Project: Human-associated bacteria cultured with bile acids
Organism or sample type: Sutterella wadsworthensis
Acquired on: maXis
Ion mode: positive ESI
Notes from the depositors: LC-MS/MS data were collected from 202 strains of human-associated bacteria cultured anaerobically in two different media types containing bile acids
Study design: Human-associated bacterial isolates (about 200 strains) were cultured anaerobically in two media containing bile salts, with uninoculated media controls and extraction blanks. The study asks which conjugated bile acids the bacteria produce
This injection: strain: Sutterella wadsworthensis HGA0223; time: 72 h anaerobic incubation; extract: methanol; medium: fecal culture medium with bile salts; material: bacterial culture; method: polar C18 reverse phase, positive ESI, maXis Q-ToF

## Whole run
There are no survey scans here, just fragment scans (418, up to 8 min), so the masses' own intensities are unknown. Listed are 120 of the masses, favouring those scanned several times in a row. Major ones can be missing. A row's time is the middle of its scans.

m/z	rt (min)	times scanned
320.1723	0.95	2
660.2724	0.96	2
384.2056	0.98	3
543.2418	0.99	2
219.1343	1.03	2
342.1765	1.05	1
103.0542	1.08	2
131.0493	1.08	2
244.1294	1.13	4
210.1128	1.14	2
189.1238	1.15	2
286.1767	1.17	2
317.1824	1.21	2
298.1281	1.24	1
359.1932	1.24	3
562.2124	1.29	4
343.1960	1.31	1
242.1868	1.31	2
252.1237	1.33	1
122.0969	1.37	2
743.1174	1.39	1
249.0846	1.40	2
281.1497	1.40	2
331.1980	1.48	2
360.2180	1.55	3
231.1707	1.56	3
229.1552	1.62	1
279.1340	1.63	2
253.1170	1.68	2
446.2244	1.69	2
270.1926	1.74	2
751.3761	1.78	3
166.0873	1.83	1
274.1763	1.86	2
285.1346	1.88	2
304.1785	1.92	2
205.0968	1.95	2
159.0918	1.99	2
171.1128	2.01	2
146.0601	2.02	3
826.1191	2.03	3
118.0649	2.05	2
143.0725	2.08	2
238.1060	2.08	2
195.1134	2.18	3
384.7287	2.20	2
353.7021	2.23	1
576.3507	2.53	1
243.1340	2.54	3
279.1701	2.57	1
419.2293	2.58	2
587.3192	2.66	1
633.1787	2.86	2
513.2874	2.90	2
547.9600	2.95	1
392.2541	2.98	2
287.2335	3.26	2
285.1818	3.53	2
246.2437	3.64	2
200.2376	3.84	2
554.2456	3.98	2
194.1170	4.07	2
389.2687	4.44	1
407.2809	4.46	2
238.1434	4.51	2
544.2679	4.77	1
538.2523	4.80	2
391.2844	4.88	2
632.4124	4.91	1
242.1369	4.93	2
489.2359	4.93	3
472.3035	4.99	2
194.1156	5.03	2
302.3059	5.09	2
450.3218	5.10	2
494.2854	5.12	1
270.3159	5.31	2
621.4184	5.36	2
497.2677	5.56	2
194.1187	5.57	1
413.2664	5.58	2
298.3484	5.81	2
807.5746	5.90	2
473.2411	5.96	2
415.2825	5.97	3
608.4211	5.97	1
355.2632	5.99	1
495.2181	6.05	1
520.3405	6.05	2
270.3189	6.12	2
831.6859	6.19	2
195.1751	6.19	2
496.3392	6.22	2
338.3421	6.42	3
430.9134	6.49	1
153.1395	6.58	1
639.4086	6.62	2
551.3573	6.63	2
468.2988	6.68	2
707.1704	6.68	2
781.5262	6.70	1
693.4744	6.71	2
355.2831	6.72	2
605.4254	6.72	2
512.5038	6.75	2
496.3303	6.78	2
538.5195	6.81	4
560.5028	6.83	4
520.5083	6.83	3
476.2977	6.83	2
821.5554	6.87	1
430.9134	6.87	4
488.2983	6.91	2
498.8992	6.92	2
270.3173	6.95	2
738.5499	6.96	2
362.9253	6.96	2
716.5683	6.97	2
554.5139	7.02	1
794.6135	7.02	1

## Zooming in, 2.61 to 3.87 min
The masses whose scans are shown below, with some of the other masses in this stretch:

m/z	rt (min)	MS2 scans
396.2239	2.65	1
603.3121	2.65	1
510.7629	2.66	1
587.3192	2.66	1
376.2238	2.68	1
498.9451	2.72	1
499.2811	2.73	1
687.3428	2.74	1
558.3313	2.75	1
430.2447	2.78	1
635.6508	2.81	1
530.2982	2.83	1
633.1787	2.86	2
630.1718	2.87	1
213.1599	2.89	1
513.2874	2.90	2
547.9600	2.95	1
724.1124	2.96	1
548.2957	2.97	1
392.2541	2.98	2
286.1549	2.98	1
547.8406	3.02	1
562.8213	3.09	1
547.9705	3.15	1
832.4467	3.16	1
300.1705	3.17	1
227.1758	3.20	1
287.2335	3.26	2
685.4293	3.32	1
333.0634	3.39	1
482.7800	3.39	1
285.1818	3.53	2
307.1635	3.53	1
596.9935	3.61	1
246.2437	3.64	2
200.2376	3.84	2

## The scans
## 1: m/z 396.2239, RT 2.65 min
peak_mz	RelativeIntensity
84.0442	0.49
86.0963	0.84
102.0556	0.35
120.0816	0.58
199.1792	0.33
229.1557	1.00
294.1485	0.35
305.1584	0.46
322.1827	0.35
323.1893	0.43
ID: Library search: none. Formula: undetermined. By mass alone: 120.0816 C8H10N+, 102.0556 C4H8NO2+, 86.0963 C5H12N+, 84.0442 C4H6NO+. Commonly read as 120.0816 (phenylalanine immonium), 86.0963 (leucine or isoleucine immonium), 84.0442 (glutamate or glutamine fragment), though other structures fit.

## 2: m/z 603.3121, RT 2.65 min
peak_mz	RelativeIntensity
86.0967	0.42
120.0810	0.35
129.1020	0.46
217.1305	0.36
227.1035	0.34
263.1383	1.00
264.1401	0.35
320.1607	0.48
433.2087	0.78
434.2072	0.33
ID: Best ion formula, uncertain: C29H43N6O8+. This scan alone may not settle the call.
Peak formulas, by exact mass: 433.2087 C21H29N4O6+; 320.1607 C16H22N3O4+; 263.1383 C14H19N2O3+; 217.1305 C8H17N4O3+; 129.1020 C6H13N2O+; 120.0810 C8H10N+; 86.0967 C5H12N+

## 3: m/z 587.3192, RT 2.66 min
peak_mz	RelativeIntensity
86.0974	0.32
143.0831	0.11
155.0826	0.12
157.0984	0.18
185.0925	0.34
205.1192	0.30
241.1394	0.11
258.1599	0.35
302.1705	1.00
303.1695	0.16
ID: Ion C29H43N6O7+, likely [M+H]+ of C29H42N6O7; structure open. Class: Polypeptides. This scan alone may not settle the call.
Peak formulas, by exact mass: 303.1695 C17H23N2O3+; 302.1705 C13H24N3O5+; 258.1599 C15H20N3O+; 185.0925 C8H13N2O3+; 86.0974 C5H12N+

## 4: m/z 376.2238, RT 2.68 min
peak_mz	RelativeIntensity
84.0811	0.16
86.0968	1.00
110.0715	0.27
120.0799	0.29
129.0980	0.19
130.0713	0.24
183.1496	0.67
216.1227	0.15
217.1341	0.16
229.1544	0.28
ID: Ion C20H30N3O4+, likely [M+H]+ of C20H29N3O4; structure open. This scan alone may not settle the call.
Chance of each structure for C20H29N3O4 [M+H]+: 11% Ile-Phe-Pro, CCC(C)C(N)C(=O)NC(Cc1ccccc1)C(=O)N1CCCC1C(=O)O; 11% Leu-Phe-Pro, CC(C)CC(N)C(=O)NC(Cc1ccccc1)C(=O)N1CCCC1C(=O)O; 6% Pro-Leu-Phe, CC(C)CC(NC(=O)C1CCCN1)C(=O)NC(Cc1ccccc1)C(=O)O; 5% Phe-Leu-Pro, CC(C)CC(NC(=O)C(N)Cc1ccccc1)C(=O)N1CCCC1C(=O)O; 5% CC(C)C(NC(=O)C1CCN(C(=O)C(N)Cc2ccccc2)CC1)C(=O)O; 62% not listed
Peak formulas, by exact mass: 229.1544 C11H21N2O3+; 217.1341 C13H17N2O+; 216.1227 C10H18NO4+; 183.1496 C10H19N2O+; 120.0799 C8H10N+; 110.0715 C5H8N3+; 86.0968 C5H12N+; 84.0811 C5H10N+

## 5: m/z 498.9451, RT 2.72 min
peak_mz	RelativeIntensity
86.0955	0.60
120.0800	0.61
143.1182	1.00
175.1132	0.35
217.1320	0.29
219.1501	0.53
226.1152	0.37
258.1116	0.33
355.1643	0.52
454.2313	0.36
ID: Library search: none. Formula: undetermined. By mass alone: 143.1182 C7H15N2O+, 120.0800 C8H10N+, 86.0955 C5H12N+. Commonly read as 120.0800 (phenylalanine immonium), 86.0955 (leucine or isoleucine immonium), though other structures fit.

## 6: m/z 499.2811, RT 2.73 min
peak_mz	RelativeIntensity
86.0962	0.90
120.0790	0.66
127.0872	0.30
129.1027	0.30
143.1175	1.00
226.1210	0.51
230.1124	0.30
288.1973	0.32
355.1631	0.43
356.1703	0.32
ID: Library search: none. Formula: undetermined. By mass alone: 129.1027 C6H13N2O+, 127.0872 C6H11N2O+, 86.0962 C5H12N+. Commonly read as 86.0962 (leucine or isoleucine immonium), though other structures fit.

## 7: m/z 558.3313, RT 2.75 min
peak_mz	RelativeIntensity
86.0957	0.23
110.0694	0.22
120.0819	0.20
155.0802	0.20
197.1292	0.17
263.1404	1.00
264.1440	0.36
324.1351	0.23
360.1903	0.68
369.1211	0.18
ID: Ion C29H44N5O6+, likely [M+H]+ of C29H43N5O6; structure open. This scan alone may not settle the call.
Chance of each structure for C29H43N5O6 [M+H]+: 36% CC(C)C(N)C(=O)NC(C(=O)N1CCCC1C(=O)N1CCCC1C(=O)NC(Cc1ccccc1)C(=O)O)C(C)C; 64% not listed
Peak formulas, by exact mass: 369.1211 C20H19NO6+•; 360.1903 C19H26N3O4+; 324.1351 C18H18N3O3+; 263.1404 C14H19N2O3+; 197.1292 C10H17N2O2+; 155.0802 C5H9N5O+•; 86.0957 C5H12N+

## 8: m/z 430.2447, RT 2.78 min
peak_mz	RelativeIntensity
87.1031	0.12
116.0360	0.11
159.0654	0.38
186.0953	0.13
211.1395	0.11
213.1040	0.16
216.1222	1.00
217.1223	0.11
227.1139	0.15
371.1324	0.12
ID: Best ion formula, uncertain: C21H36NO8+. This scan alone may not settle the call.
Peak formulas, by exact mass: 227.1139 C8H19O7+; 217.1223 C14H17O2+; 216.1222 C10H18NO4+; 159.0654 C7H11O4+

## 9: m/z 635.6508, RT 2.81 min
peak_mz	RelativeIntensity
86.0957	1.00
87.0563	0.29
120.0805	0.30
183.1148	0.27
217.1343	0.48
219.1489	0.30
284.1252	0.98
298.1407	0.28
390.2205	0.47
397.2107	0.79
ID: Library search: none. Formula: undetermined. By mass alone: 120.0805 C8H10N+, 86.0957 C5H12N+. Commonly read as 120.0805 (phenylalanine immonium), 86.0957 (leucine or isoleucine immonium), though other structures fit.

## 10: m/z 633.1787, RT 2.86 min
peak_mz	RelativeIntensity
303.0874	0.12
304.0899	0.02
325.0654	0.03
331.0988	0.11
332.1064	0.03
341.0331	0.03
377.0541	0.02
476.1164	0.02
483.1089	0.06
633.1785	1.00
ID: [M+Na]+ of C28H34O15; probably Hesperidin, COc1ccc(C2CC(=O)c3c(O)cc(OC4OC(COC5OC(C)C(O)C(O)C5O)C(O)C(O)C4O)cc3O2)cc1O or a near isomer. Class: Flavonoids.
Chance of each structure for C28H34O15 [M+Na]+: 29% Hesperidin, COc1ccc(C2CC(=O)c3c(O)cc(OC4OC(COC5OC(C)C(O)C(O)C5O)C(O)C(O)C4O)cc3O2)cc1O; 10% Neohesperidin, COc1ccc(C2CC(=O)c3c(O)cc(OC4OC(CO)C(O)C(O)C4OC4OC(C)C(O)C(O)C4O)cc3O2)cc1O; 4% COc1cc(C2CC(=O)c3c(O)cc(OC4OC(CO)C(O)C(O)C4OC4OC(C)C(O)C(O)C4O)cc3O2)ccc1O; 57% not listed
Peak formulas, by exact mass: 633.1785 C28H34NaO15+ (precursor); 483.1089 C19H24NaO13+; 331.0988 C12H20NaO9+; 303.0874 C16H15O6+

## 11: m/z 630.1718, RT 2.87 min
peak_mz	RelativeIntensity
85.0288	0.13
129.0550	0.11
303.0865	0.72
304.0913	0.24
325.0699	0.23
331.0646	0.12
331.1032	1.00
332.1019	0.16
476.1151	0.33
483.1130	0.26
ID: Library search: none. Formula: undetermined. By mass alone: 129.0550 C6H9O3+, 85.0288 C4H5O2+.

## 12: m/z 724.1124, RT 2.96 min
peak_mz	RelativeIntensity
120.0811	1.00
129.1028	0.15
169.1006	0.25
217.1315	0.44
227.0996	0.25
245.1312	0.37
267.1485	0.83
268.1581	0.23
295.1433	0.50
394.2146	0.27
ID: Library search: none. Formula: undetermined. By mass alone: 169.1006 C13H13+, 129.1028 C6H13N2O+, 120.0811 C8H10N+. Commonly read as 120.0811 (phenylalanine immonium), though other structures fit.

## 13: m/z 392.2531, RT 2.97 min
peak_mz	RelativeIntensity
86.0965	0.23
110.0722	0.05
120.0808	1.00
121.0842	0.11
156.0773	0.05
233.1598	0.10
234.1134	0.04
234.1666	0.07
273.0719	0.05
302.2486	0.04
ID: Ion C21H34N3O4+, likely [M+H]+ of C21H33N3O4; structure open.
Chance of each structure for C21H33N3O4 [M+H]+: 11% Leu-Phe-Leu, CC(C)CC(N)C(=O)NC(Cc1ccccc1)C(=O)NC(CC(C)C)C(=O)O; 11% Phe-Ile-Leu, CCC(C)C(NC(=O)C(N)Cc1ccccc1)C(=O)NC(CC(C)C)C(=O)O; 8% Ile-Phe-Leu, CCC(C)C(N)C(=O)NC(Cc1ccccc1)C(=O)NC(CC(C)C)C(=O)O; 7% Phe-Leu-Leu, CC(C)CC(NC(=O)C(CC(C)C)NC(=O)C(N)Cc1ccccc1)C(=O)O; 7% Leu-Phe-Ile, CCC(C)C(NC(=O)C(Cc1ccccc1)NC(=O)C(N)CC(C)C)C(=O)O; 56% not listed
Peak formulas, by exact mass: 302.2486 C20H32NO+ (loss of CH2N2O3); 234.1134 C13H16NO3+; 156.0773 C6H10N3O2+; 120.0808 C8H10N+; 86.0965 C5H12N+

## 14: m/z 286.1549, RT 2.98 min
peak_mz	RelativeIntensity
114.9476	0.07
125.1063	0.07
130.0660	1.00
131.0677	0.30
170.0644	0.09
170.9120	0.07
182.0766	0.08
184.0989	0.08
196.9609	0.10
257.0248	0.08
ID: Ion C16H20N3O2+, likely [M+H]+ of C16H19N3O2; structure open. This scan alone may not settle the call.
Peak formulas, by exact mass: 130.0660 C9H8N+

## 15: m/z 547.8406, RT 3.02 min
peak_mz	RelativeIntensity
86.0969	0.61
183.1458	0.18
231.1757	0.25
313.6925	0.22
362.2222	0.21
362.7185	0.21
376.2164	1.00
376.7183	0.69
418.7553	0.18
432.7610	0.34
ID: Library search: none. Formula: undetermined. By mass alone: 86.0969 C5H12N+. Commonly read as 86.0969 (leucine or isoleucine immonium), though other structures fit.

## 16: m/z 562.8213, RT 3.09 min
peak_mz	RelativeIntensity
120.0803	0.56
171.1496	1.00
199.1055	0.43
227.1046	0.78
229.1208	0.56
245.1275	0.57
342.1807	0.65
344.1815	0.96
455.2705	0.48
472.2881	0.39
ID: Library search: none. Formula: undetermined. By mass alone: 171.1496 C9H19N2O+, 120.0803 C8H10N+. Commonly read as 120.0803 (phenylalanine immonium), though other structures fit.

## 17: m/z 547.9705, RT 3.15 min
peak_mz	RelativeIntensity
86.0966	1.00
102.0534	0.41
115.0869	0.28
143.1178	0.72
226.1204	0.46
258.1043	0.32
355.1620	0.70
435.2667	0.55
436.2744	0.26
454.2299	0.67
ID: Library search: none. Formula: undetermined. By mass alone: 115.0869 C5H11N2O+, 86.0966 C5H12N+. Commonly read as 86.0966 (leucine or isoleucine immonium), though other structures fit.

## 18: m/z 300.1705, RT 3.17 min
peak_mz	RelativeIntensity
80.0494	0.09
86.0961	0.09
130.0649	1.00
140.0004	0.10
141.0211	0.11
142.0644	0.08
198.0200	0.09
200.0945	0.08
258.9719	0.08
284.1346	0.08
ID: Ion C17H22N3O2+, likely [M+H]+ of C17H21N3O2; structure open.
Peak formulas, by exact mass: 142.0644 C10H8N+; 130.0649 C9H8N+; 86.0961 C5H12N+; 80.0494 C5H6N+

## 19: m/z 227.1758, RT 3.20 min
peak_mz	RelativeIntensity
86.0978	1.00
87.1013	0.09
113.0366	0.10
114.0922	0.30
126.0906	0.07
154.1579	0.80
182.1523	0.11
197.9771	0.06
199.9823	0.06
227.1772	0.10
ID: The ion is C12H23N2O2+.

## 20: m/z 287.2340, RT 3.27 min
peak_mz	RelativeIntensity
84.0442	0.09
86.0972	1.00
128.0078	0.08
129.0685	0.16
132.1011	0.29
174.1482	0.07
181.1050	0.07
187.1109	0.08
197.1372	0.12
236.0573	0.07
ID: Best ion formula, uncertain: C15H31N2O3+. Class: Carboxylic acids and derivatives.
Chance of each structure for C15H30N2O3 [M+H]+: 8% CCC(C)C(NC(=O)NC(C)CCCC(C)C)C(=O)O; 5% 4-methyl-2-(octan-2-ylcarbamoylamino)pentanoic acid, CCCCCCC(C)NC(=O)NC(CC(C)C)C(=O)O; 4% 4-methyl-2-(octylcarbamoylamino)pentanoic acid, CCCCCCCCNC(=O)NC(CC(C)C)C(=O)O; 83% not listed
Peak formulas, by exact mass: 174.1482 C9H20NO2+; 132.1011 C6H14NO2+; 86.0972 C5H12N+; 84.0442 C4H6NO+

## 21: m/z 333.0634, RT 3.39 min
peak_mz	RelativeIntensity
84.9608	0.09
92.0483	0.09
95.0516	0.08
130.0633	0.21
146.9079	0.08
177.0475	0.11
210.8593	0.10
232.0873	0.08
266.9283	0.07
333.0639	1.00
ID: The ion is C12H14N4NaO4S+. This ion alone may not settle the call.

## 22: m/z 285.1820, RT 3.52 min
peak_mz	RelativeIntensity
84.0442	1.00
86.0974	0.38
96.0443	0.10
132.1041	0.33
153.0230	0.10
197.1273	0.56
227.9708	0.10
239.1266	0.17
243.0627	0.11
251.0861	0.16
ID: Ion C14H25N2O4+, likely [M+H]+ of C14H24N2O4; structure open. This scan alone may not settle the call.
Peak formulas, by exact mass: 239.1266 C13H19O4+ (loss of CH6N2); 197.1273 C10H17N2O2+ (loss of C4H8O2); 96.0443 C5H6NO+; 86.0974 C5H12N+; 84.0442 C4H6NO+

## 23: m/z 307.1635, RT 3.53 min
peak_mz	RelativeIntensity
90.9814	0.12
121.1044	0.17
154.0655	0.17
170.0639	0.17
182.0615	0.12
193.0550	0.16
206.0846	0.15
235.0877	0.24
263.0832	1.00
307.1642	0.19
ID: Appears at about the same time as scan 22, and together they fit one molecule, C14H24N2O4, as [M+H]+ there and [M+Na]+ here. That would make the ion C14H24N2NaO4+.

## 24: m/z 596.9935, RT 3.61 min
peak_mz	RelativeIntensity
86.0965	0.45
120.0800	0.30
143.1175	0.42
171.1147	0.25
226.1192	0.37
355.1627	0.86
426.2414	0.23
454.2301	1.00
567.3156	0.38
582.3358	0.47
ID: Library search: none. Formula: undetermined. By mass alone: 120.0800 C8H10N+, 86.0965 C5H12N+. Commonly read as 120.0800 (phenylalanine immonium), 86.0965 (leucine or isoleucine immonium), though other structures fit.

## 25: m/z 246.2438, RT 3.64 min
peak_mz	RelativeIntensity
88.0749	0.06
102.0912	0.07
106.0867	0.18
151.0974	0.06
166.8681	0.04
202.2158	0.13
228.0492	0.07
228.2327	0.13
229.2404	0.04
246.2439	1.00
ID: Best ion formula, uncertain: C14H32NO2+.

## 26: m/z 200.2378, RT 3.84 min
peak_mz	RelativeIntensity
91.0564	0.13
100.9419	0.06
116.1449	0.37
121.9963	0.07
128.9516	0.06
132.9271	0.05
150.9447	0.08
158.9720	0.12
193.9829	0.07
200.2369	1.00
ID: The ion is C13H30N+. This scan alone may not settle the call.

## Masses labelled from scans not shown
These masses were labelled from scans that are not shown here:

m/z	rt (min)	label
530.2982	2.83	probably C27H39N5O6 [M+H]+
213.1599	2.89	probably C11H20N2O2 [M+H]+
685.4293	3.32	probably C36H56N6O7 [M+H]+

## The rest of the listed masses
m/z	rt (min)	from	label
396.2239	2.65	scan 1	unknown
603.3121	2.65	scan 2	tentatively C29H43N6O8+
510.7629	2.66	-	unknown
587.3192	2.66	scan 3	probably C29H42N6O7 [M+H]+
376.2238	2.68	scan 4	probably C20H29N3O4 [M+H]+
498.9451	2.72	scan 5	unknown
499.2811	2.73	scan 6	unknown
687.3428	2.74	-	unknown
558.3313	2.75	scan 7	probably C29H43N5O6 [M+H]+
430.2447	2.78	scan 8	tentatively C21H36NO8+
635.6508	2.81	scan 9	unknown
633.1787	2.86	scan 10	likely Hesperidin or an isomer, C28H34O15 [M+Na]+
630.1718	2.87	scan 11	unknown
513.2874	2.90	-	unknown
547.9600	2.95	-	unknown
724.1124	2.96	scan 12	unknown
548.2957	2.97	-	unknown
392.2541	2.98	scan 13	probably C21H33N3O4 [M+H]+
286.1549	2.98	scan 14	probably C16H19N3O2 [M+H]+
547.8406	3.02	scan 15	unknown
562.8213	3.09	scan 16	unknown
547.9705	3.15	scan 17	unknown
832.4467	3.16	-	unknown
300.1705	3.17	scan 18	probably C17H21N3O2 [M+H]+
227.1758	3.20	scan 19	probably C12H23N2O2+
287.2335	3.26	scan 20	tentatively C15H31N2O3+
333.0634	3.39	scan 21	probably C12H14N4NaO4S+
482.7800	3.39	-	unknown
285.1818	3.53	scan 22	probably C14H24N2O4 [M+H]+
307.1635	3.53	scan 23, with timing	probably [M+Na]+ of the molecule that gives 285.1818 (C14H24N2O4)
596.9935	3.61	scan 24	unknown
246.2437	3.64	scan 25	tentatively C14H32NO2+
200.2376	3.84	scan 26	probably C13H30N+

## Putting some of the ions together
- At 3.53 min, 2 masses probably come from one molecule, C14H24N2O4: 285.1818 [M+H]+ and 307.1635 [M+Na]+.